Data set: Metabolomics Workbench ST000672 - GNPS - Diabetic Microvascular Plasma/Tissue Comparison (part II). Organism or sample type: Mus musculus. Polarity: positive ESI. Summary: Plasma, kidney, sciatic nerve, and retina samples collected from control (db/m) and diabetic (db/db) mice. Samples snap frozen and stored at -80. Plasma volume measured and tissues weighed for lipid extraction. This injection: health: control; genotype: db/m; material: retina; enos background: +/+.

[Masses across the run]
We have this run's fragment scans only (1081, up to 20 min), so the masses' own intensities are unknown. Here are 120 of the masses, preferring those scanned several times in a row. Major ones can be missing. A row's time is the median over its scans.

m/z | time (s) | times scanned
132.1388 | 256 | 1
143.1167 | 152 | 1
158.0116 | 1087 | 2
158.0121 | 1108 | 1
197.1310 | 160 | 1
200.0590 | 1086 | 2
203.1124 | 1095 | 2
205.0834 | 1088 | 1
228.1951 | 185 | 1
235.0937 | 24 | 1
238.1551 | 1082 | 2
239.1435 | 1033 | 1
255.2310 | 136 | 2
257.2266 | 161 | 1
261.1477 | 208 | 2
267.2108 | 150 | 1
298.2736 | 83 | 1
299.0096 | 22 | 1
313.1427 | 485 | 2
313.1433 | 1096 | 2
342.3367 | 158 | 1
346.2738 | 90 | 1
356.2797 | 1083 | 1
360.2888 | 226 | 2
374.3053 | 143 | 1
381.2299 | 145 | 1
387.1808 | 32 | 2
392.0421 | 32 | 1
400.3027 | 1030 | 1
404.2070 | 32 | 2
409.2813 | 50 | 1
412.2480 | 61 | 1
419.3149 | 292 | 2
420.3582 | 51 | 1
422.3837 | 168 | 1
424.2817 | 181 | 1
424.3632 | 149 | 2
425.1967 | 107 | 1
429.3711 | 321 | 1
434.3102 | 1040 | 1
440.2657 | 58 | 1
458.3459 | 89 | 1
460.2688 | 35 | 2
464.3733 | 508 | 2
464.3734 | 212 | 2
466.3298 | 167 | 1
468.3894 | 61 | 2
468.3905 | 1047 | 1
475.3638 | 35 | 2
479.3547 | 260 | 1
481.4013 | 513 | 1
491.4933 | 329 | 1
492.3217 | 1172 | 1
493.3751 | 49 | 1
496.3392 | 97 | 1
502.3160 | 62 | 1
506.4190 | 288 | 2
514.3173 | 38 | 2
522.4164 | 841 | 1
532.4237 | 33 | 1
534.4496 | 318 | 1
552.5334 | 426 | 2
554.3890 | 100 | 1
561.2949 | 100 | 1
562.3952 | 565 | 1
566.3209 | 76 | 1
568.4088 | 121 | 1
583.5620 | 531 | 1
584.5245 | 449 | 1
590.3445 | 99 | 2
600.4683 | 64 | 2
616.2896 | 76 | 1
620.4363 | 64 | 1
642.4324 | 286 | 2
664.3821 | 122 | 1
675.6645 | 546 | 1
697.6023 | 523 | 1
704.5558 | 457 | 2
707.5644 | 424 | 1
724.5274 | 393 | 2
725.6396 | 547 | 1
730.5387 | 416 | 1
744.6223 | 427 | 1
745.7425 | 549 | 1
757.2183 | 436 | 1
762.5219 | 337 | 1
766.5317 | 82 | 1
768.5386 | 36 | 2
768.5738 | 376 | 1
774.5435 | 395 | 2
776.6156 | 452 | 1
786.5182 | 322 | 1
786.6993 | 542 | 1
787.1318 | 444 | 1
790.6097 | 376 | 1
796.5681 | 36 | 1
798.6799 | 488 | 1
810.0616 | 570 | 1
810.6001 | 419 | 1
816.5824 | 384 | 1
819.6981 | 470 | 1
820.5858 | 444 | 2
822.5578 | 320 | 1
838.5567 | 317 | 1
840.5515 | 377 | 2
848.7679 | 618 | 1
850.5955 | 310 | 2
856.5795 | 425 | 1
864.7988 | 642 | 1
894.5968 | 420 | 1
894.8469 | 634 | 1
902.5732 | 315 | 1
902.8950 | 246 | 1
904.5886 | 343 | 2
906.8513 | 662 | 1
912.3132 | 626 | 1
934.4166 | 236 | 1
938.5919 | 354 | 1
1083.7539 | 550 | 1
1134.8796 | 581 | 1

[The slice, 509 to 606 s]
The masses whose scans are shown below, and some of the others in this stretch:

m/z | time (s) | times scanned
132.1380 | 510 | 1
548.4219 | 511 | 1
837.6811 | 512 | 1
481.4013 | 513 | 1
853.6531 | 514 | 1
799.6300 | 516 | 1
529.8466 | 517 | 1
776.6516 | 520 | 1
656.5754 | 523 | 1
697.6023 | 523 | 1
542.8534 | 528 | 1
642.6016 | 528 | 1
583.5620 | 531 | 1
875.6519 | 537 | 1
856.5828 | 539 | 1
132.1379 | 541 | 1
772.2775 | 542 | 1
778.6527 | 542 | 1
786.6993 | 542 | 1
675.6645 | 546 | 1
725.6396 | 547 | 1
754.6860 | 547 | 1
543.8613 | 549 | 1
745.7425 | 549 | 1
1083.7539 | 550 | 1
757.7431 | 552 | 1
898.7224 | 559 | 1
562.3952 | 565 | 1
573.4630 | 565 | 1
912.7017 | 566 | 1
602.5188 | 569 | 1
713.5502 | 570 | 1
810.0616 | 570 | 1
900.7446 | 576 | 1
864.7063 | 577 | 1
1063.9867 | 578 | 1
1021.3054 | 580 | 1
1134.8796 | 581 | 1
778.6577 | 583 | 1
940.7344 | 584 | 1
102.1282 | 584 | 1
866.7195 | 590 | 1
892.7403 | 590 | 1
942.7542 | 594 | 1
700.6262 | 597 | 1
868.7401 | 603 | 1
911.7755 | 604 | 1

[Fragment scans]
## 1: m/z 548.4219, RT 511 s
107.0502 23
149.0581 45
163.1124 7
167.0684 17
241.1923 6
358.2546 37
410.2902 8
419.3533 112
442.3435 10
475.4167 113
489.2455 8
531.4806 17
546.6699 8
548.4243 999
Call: Low-mass fragments fit 163.1124 C11H15O+, 107.0502 C7H7O+. Formula: undetermined. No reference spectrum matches.

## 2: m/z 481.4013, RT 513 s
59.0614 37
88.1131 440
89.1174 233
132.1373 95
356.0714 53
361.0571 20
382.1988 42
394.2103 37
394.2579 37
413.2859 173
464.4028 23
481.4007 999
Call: Low-mass fragments fit 132.1373 C7H18NO+, 88.1131 C5H14N+, 59.0614 C2H7N2+. Formula: undetermined. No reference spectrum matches.

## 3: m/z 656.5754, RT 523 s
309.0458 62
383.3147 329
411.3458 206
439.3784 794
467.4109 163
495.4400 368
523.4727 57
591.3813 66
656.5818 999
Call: Ion formula probably C39H78NO6+.
Assigned peaks:
- 656.5818 = precursor
- 523.4727 = C33H63O4+
- 495.4400 = C31H59O4+
- 467.4109 = C29H55O4+
- 439.3784 = C27H51O4+
- 411.3458 = C25H47O4+
- 383.3147 = C23H43O4+

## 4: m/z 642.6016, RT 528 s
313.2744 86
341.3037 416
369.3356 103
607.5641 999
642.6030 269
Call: diacylglycerol; DG 18:0_18:0; C39H76O5; [M+NH4]+.
Assigned peaks:
- 642.6030 = precursor
- 607.5641 = C39H75O4+
- 369.3356 = C23H45O3+
- 341.3037 = C21H41O3+
- 313.2744 = C19H37O3+

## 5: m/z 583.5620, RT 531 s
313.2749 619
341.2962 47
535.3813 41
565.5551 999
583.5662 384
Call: Mass differences fit H2O to 565.5551. Candidate ion formulas, none certain: C37H75O4+, score 0.87. If right, neutral C37H74O4, [M+H]+. If C37H75O4+: fragment formulas: 565.5551 C37H73O3+, 313.2749 C19H37O3+. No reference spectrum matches.

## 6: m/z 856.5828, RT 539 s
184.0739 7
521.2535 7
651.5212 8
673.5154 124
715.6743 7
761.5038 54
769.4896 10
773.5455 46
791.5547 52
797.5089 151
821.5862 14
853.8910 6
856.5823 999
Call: C48H84NNaO8P+; most likely C48H84NO8P as [M+Na]+. No structure assigned. Likely class: Glycerophospholipids.
Assigned peaks:
- 856.5823 = precursor
- 797.5089 = C45H75NaO8P+
- 761.5038 = C42H75NaO8P+

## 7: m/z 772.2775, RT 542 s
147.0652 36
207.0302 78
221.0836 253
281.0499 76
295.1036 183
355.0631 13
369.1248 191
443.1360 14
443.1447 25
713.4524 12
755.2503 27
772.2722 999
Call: Likely siloxane background ion.

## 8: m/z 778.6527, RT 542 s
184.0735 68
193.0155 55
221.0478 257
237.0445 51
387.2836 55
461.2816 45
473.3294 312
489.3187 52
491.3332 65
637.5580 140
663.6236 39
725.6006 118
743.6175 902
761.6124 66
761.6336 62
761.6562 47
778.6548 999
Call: Ion formula probably C47H88NO7+.
Assigned peaks:
- 778.6548 = precursor
- 761.6336 = C47H85O7+
- 743.6175 = C47H83O6+

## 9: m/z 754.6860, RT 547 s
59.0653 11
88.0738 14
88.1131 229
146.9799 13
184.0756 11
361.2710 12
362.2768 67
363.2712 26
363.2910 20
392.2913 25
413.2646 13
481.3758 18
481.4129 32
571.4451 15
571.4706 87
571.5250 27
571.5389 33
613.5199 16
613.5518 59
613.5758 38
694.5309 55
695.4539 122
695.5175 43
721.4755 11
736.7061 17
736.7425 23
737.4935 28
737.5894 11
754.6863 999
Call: Ion formula probably C46H92NO6+. A better scan would help confirm this.

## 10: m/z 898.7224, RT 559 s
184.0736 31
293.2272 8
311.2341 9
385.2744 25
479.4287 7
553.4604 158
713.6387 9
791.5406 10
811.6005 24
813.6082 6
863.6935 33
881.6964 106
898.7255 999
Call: Ion formula probably C59H96NO5+.
Assigned peaks:
- 898.7255 = precursor
- 881.6964 = C59H93O5+
- 863.6935 = C59H91O4+
- 553.4604 = C37H61O3+
- 385.2744 = C25H37O3+
- 293.2272 = C22H29+

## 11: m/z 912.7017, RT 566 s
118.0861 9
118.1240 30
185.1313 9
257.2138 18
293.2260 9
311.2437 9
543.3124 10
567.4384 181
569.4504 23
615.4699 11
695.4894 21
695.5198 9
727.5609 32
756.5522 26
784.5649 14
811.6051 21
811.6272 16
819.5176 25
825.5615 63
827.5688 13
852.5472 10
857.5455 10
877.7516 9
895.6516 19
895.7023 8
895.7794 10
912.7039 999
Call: Ion formula probably C59H94NO6+.
Assigned peaks:
- 912.7039 = precursor
- 811.6272 = C54H83O5+
- 756.5522 = C49H74NO5+
- 727.5609 = C49H75O4+
- 695.5198 = C44H71O6+
- 695.4894 = C46H65NO4+•
- 567.4384 = C37H59O4+
- 543.3124 = C35H43O5+
- 293.2260 = C22H29+
- 185.1313 = C14H17+

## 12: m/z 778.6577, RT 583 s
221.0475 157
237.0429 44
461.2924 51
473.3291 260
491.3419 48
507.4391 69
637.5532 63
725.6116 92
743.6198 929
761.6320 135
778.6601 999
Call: Mass differences fit NH3 to 761.6320, H2O + NH3 to 743.6198. Formula: undetermined. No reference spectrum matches.

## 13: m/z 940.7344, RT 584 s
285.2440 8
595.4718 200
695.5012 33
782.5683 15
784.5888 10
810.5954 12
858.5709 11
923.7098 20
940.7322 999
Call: [M+NH4]+ of TG 58:12, C61H94O6 (rule-based lipid annotation).
Assigned peaks:
- 940.7322 = precursor
- 923.7098 = C61H95O6+
- 784.5888 = C51H78NO5+
- 782.5683 = C51H76NO5+
- 695.5012 = C47H67O4+
- 595.4718 = C39H63O4+
- 285.2440 = C17H33O3+

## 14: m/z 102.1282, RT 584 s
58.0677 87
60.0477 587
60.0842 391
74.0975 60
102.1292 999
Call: Ion formula probably C6H16N+.

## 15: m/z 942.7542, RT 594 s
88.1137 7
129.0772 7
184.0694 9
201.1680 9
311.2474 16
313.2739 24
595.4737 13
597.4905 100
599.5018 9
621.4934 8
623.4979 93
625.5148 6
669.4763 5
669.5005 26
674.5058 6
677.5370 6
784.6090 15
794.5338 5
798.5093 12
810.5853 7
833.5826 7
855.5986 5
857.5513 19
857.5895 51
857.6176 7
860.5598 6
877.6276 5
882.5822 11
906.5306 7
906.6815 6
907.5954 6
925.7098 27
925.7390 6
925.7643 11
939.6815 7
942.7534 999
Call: Composition C61H100NO6+; not identified further.

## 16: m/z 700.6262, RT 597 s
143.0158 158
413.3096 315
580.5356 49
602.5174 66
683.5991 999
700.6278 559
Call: [M+NH4]+ of C42H82O4S; a weak lead is octadecyl 3-(3-octadecoxy-3-oxopropyl)sulfanylpropanoate, CCCCCCCCCCCCCCCCCCOC(=O)CCSCCC(=O)OCCCCCCCCCCCCCCCCCC or something close to it.
Assigned peaks:
- 700.6278 = precursor
- 683.5991 = C42H83O4S+
- 602.5174 = C35H72NO4S+
- 143.0158 = C6H7O2S+

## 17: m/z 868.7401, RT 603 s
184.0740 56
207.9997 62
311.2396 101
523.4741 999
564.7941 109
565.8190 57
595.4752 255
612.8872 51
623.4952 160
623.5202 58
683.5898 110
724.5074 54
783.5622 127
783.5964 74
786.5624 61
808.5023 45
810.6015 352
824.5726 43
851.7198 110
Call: C55H98NO6+; most likely C55H94O6 as [M+NH4]+. No structure assigned. Likely class: Glycerolipids.
Assigned peaks:
- 623.5202 = C38H71O6+
- 623.4952 = C40H65NO4+•
- 595.4752 = C39H63O4+
- 523.4741 = C33H63O4+

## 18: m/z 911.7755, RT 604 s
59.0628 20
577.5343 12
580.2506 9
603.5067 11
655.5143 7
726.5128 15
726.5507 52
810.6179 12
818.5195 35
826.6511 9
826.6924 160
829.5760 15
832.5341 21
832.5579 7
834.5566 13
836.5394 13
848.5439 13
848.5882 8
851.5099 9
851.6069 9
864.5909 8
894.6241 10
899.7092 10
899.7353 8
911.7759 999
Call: Ion formula probably C57H103N2O6+. This ion alone may not settle the call.
Assigned peaks:
- 911.7759 = precursor
- 826.6924 = C52H92NO6+
- 603.5067 = C37H67N2O4+

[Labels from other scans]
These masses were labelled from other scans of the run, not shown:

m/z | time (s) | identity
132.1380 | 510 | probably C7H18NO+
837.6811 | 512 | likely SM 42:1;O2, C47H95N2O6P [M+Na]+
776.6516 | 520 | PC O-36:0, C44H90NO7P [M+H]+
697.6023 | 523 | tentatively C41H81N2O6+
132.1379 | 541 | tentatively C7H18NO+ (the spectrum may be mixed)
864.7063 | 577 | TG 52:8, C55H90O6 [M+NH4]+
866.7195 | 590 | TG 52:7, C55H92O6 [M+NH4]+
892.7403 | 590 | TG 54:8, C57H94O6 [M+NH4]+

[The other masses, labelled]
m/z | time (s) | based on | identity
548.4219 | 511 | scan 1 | unassigned
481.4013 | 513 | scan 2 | unassigned
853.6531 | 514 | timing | probably [M+K]+ of the molecule that gives 837.6811 (likely SM 42:1;O2)
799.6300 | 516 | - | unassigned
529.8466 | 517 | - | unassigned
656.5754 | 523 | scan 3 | tentatively C39H78NO6+
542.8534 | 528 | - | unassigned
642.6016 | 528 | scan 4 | DG 18:0_18:0, C39H76O5 [M+NH4]+
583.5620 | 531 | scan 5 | unassigned
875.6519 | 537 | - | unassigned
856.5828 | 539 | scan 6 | probably C48H84NO8P [M+Na]+
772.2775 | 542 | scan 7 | probably a siloxane background ion
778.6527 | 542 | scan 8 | tentatively C47H88NO7+
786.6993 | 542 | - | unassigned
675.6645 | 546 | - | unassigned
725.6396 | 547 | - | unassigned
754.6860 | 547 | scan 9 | tentatively C46H92NO6+
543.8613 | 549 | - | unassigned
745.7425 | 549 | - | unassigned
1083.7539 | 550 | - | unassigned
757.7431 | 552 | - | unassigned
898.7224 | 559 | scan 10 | tentatively C59H96NO5+
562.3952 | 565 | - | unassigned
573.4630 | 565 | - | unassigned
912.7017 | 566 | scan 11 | tentatively C59H94NO6+
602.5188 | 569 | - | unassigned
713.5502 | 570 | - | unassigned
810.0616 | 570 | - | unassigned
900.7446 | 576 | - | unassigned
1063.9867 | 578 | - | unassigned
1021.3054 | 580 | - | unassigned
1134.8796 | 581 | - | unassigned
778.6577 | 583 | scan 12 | unassigned
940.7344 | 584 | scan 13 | TG 58:12, C61H94O6 [M+NH4]+
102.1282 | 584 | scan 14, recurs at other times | tentatively C6H16N+ (perhaps background, or a peak's tail)
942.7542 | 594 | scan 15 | probably C61H100NO6+
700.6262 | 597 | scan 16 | tentatively octadecyl 3-(3-octadecoxy-3-oxopropyl)sulfanylpropanoate or an isomer, C42H82O4S [M+NH4]+, usually a lab contaminant
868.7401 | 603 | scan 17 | probably C55H94O6 [M+NH4]+
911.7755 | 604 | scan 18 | tentatively C57H103N2O6+

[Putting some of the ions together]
- At 512 s, 2 masses probably come from one molecule, likely SM 42:1;O2 (C47H95N2O6P): 837.6811 [M+Na]+ and 853.6531 [M+K]+.